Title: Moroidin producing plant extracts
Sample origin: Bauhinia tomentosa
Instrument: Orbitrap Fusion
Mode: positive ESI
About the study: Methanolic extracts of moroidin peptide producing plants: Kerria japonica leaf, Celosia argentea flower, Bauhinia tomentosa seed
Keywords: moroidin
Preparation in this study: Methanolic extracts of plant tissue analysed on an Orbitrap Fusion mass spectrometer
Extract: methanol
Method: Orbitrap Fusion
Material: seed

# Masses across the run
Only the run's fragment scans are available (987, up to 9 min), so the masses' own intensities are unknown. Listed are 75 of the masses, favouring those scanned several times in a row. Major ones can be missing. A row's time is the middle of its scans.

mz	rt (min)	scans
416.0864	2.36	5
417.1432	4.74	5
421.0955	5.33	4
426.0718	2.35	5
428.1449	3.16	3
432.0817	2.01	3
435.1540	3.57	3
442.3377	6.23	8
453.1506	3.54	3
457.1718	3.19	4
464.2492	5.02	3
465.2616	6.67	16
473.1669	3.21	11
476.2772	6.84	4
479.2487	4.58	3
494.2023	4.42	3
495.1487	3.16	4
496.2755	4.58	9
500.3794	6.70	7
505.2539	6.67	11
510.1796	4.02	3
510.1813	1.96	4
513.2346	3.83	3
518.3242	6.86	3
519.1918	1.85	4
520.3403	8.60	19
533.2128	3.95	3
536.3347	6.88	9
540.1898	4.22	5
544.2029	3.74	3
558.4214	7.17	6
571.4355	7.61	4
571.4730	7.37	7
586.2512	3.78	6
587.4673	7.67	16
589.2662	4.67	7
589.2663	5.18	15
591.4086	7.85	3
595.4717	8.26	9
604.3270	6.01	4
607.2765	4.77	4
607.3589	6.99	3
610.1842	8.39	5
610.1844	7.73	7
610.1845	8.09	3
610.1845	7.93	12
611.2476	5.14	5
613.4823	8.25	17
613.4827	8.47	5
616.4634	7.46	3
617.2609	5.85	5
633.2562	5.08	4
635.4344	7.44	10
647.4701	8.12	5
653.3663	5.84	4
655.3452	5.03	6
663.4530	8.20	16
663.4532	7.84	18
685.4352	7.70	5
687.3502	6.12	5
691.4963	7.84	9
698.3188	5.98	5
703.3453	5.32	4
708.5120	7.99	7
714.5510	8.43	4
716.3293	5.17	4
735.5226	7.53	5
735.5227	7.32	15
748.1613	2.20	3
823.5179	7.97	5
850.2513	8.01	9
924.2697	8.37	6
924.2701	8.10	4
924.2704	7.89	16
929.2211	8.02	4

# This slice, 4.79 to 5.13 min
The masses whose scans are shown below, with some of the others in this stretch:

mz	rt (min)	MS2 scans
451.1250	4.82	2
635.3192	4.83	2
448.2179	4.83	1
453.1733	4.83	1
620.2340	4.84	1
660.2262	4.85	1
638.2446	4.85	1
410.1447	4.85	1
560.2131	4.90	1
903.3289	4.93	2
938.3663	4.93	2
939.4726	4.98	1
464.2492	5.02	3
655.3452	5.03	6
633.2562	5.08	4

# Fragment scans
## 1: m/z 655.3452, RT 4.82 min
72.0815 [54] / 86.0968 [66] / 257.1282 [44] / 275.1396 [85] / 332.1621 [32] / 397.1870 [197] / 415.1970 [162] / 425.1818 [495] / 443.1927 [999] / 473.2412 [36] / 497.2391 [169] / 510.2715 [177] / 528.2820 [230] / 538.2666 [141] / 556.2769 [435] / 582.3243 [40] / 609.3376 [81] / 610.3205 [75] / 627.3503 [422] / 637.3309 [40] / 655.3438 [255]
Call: Likely formula C33H46N6O8 ([M+H]+, ion C33H47N6O8+). Likely class: Carboxylic acids and derivatives.

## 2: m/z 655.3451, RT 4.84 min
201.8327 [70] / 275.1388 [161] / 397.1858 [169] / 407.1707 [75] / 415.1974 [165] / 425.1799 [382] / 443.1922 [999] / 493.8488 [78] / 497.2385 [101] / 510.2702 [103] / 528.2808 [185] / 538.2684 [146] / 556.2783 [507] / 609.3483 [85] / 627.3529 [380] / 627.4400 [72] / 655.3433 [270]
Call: Likely formula C33H46N6O8 ([M+H]+, ion C33H47N6O8+). Likely class: Carboxylic acids and derivatives.

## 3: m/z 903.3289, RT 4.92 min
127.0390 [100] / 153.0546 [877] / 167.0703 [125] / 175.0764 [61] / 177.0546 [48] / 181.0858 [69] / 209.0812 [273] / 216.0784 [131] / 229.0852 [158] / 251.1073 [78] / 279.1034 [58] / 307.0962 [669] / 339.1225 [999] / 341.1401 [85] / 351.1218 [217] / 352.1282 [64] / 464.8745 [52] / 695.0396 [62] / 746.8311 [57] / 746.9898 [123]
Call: Small ions: 153.0546 C8H9O3+, 127.0390 C6H7O3+. No formula scored well. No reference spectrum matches.

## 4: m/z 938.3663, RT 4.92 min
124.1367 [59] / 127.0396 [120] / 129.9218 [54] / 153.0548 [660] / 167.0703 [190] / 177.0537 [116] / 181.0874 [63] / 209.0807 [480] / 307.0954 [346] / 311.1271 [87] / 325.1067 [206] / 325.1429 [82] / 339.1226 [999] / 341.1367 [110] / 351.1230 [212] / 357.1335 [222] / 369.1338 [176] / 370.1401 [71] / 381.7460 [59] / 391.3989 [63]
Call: Small ions: 153.0548 C8H9O3+, 127.0396 C6H7O3+. No formula scored well. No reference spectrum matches.

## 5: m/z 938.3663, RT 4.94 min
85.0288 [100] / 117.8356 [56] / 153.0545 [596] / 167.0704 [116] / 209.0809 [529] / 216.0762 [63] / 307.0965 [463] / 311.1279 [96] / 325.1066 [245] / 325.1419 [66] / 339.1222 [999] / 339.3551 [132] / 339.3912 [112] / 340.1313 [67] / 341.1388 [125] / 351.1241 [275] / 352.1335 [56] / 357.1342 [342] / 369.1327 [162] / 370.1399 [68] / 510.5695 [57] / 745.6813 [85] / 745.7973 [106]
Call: Small ions: 153.0545 C8H9O3+, 85.0288 C4H5O2+. No formula scored well. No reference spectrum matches.

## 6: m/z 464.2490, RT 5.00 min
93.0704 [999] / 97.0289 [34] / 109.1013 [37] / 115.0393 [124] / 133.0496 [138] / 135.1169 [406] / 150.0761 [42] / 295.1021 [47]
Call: Likely formula C21H34O10 ([M+NH4]+, ion C21H38NO10+). Likely class: Prenol lipids.
Chance of each structure for C21H34O10 [M+NH4]+: 0.07 CC1(C)C2CC=C(COC3OC(COC4OCC(O)(CO)C4O)C(O)C(O)C3O)C1C2; 0.06 CC1(C)C2CC=C(COC3OC(COC4OC(CO)C(O)C4O)C(O)C(O)C3O)C1C2; 0.06 CC1(C)C2C=C(COC3OC(COC4OCC(O)(CO)C4O)C(O)C(O)C3O)CC1C2; 0.05 CC1(C)C2CC=C(COC3OC(COC4OCC(O)C(O)C4O)C(O)C(O)C3O)C1C2; 0.76 something else

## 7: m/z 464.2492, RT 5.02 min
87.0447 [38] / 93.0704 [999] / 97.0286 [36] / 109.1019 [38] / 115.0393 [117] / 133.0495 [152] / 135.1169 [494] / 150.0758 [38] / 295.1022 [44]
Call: Likely formula C21H34O10 ([M+NH4]+, ion C21H38NO10+). Likely class: Prenol lipids.
Chance of each structure for C21H34O10 [M+NH4]+: 0.07 CC1(C)C2CC=C(COC3OC(COC4OCC(O)(CO)C4O)C(O)C(O)C3O)C1C2; 0.06 CC1(C)C2CC=C(COC3OC(COC4OC(CO)C(O)C4O)C(O)C(O)C3O)C1C2; 0.06 CC1(C)C2C=C(COC3OC(COC4OCC(O)(CO)C4O)C(O)C(O)C3O)CC1C2; 0.05 CC1(C)C2CC=C(COC3OC(COC4OCC(O)C(O)C4O)C(O)C(O)C3O)C1C2; 0.76 something else

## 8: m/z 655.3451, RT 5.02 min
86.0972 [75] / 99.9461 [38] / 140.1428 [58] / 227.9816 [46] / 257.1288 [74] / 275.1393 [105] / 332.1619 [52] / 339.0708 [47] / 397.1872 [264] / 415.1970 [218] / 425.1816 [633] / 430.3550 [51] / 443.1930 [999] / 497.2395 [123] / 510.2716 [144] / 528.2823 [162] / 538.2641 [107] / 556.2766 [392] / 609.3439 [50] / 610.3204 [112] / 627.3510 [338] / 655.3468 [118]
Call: Likely formula C33H46N6O8 ([M+H]+, ion C33H47N6O8+). Likely class: Carboxylic acids and derivatives.

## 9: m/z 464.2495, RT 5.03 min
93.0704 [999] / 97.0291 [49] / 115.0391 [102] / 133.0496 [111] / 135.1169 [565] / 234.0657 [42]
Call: [M+NH4]+ of C21H34O10; a weak lead is CC1(C)C2CC=C(COC3OC(COC4OCC(O)C(O)C4O)C(O)C(O)C3O)C1C2 or something close to it. Likely class: Prenol lipids.

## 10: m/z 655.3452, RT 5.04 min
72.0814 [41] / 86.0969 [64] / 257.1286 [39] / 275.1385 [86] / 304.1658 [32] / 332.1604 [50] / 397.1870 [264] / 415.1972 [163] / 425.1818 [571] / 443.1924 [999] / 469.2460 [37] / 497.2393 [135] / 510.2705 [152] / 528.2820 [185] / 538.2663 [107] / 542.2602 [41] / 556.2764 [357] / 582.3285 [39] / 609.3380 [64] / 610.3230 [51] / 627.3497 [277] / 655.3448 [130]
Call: Likely formula C33H46N6O8 ([M+H]+, ion C33H47N6O8+). Likely class: Carboxylic acids and derivatives.

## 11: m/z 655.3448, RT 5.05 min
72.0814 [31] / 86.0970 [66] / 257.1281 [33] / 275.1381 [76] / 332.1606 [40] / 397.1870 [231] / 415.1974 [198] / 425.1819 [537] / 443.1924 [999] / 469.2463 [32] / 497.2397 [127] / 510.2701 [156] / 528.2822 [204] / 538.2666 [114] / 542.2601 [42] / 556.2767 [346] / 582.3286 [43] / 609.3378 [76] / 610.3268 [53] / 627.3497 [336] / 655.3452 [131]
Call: Likely formula C33H46N6O8 ([M+H]+, ion C33H47N6O8+). Likely class: Carboxylic acids and derivatives.

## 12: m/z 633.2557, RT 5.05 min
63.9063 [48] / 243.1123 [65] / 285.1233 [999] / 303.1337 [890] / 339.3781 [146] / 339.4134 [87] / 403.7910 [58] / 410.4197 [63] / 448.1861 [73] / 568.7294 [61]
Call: Likely formula C33H36N4O9 ([M+H]+, ion C33H37N4O9+). Likely class: Tetrapyrroles and derivatives.

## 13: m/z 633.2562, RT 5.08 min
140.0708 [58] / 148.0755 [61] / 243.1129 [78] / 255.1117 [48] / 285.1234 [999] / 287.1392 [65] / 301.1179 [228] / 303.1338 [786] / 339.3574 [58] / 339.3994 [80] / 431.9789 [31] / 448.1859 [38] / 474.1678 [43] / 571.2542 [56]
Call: Likely formula C33H36N4O9 ([M+H]+, ion C33H37N4O9+). Likely class: Tetrapyrroles and derivatives.

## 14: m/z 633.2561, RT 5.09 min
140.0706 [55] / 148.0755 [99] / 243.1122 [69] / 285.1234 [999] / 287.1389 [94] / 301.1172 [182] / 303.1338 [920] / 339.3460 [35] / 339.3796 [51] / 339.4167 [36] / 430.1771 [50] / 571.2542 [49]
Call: Likely formula C33H36N4O9 ([M+H]+, ion C33H37N4O9+). Likely class: Tetrapyrroles and derivatives.

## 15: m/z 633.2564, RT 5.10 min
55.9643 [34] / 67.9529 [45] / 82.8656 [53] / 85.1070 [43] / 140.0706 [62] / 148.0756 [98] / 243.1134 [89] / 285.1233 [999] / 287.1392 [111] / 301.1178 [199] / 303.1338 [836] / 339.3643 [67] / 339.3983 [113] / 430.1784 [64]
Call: Likely formula C33H36N4O9 ([M+H]+, ion C33H37N4O9+). Likely class: Tetrapyrroles and derivatives.

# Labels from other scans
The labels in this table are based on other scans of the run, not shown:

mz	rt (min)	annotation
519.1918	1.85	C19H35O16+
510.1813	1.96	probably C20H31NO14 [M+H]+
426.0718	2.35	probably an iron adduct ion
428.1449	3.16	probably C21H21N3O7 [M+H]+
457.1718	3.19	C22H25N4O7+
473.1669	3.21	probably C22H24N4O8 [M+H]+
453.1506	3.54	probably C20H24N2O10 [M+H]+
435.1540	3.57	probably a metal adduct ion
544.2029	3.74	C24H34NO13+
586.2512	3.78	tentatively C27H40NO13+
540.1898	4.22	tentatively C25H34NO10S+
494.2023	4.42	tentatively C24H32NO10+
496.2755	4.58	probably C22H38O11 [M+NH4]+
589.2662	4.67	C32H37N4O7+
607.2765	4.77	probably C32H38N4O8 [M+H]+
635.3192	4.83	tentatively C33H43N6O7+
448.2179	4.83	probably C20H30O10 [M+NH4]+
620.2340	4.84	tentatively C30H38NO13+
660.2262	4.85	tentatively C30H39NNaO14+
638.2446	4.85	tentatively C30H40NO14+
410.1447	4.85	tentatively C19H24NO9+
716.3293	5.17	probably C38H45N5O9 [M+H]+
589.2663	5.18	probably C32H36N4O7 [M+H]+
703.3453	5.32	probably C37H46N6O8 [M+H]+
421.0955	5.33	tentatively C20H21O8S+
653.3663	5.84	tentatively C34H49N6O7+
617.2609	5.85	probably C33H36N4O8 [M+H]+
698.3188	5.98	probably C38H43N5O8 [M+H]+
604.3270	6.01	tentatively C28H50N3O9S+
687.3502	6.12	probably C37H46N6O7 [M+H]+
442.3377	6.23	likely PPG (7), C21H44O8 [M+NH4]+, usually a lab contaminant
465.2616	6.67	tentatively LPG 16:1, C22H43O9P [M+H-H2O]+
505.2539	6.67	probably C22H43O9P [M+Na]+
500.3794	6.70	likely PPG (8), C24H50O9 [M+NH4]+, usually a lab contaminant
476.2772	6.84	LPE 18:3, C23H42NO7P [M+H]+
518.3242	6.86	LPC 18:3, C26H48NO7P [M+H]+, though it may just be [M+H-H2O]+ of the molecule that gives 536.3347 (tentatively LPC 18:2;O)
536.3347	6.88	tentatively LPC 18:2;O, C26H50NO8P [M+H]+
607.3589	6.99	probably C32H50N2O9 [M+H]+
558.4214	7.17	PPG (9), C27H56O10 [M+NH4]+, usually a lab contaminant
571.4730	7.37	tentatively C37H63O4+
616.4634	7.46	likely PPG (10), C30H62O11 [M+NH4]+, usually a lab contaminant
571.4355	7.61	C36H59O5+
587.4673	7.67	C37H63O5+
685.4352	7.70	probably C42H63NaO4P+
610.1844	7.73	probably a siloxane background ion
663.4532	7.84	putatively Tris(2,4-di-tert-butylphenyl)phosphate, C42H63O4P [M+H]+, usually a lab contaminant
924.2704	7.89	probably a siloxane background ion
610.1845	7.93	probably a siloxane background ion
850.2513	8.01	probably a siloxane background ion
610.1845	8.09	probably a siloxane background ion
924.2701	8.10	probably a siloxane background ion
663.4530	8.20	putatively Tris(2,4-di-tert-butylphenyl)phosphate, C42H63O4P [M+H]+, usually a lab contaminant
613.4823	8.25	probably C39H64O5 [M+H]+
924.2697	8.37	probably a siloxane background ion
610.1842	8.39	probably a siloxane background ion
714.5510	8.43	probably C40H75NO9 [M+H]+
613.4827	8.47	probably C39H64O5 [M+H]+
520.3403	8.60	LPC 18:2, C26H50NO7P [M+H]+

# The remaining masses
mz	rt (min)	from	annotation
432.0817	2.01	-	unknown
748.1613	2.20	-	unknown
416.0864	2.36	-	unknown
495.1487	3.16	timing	probably [M+Na]+ of the molecule that gives 473.1669 (C22H24N4O8)
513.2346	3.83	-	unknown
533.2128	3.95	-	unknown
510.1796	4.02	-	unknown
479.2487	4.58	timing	probably [M+H]+ of the molecule that gives 496.2755 (C22H38O11)
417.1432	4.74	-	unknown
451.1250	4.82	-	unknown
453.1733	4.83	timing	probably [M+Na]+ of the molecule that gives 448.2179 (C20H30O10)
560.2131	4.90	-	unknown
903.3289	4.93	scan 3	unknown
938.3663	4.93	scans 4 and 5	unknown
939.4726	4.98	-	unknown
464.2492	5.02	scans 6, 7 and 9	tentatively CC1(C)C2CC=C(COC3OC(COC4OCC(O)C(O)C4O)C(O)C(O)C3O)C1C2 or an isomer, C21H34O10 [M+NH4]+
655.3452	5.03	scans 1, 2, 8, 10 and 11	probably C33H46N6O8 [M+H]+
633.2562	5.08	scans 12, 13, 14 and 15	probably C33H36N4O9 [M+H]+
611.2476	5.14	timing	probably [M+Na]+ of the molecule that gives 589.2663 (C32H36N4O7)
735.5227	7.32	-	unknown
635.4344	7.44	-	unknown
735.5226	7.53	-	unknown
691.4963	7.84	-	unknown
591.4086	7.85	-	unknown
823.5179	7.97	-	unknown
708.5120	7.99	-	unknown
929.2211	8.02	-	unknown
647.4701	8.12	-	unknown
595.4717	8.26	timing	probably [M+H-H2O]+ of the molecule that gives 613.4823 (C39H64O5)

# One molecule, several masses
- At 3.21 min, 2 masses probably come from one molecule, C22H24N4O8: 473.1669 [M+H]+ and 495.1487 [M+Na]+.
- At 4.58 min, 2 masses probably come from one molecule, C22H38O11: 496.2755 [M+NH4]+ and 479.2487 [M+H]+.
- At 4.83 min, 2 masses probably come from one molecule, C20H30O10: 448.2179 [M+NH4]+ and 453.1733 [M+Na]+.
- At 5.18 min, 2 masses probably come from one molecule, C32H36N4O7: 589.2663 [M+H]+ and 611.2476 [M+Na]+.
- At 8.25 min, 2 masses probably come from one molecule, C39H64O5: 613.4823 [M+H]+ and 595.4717 [M+H-H2O]+.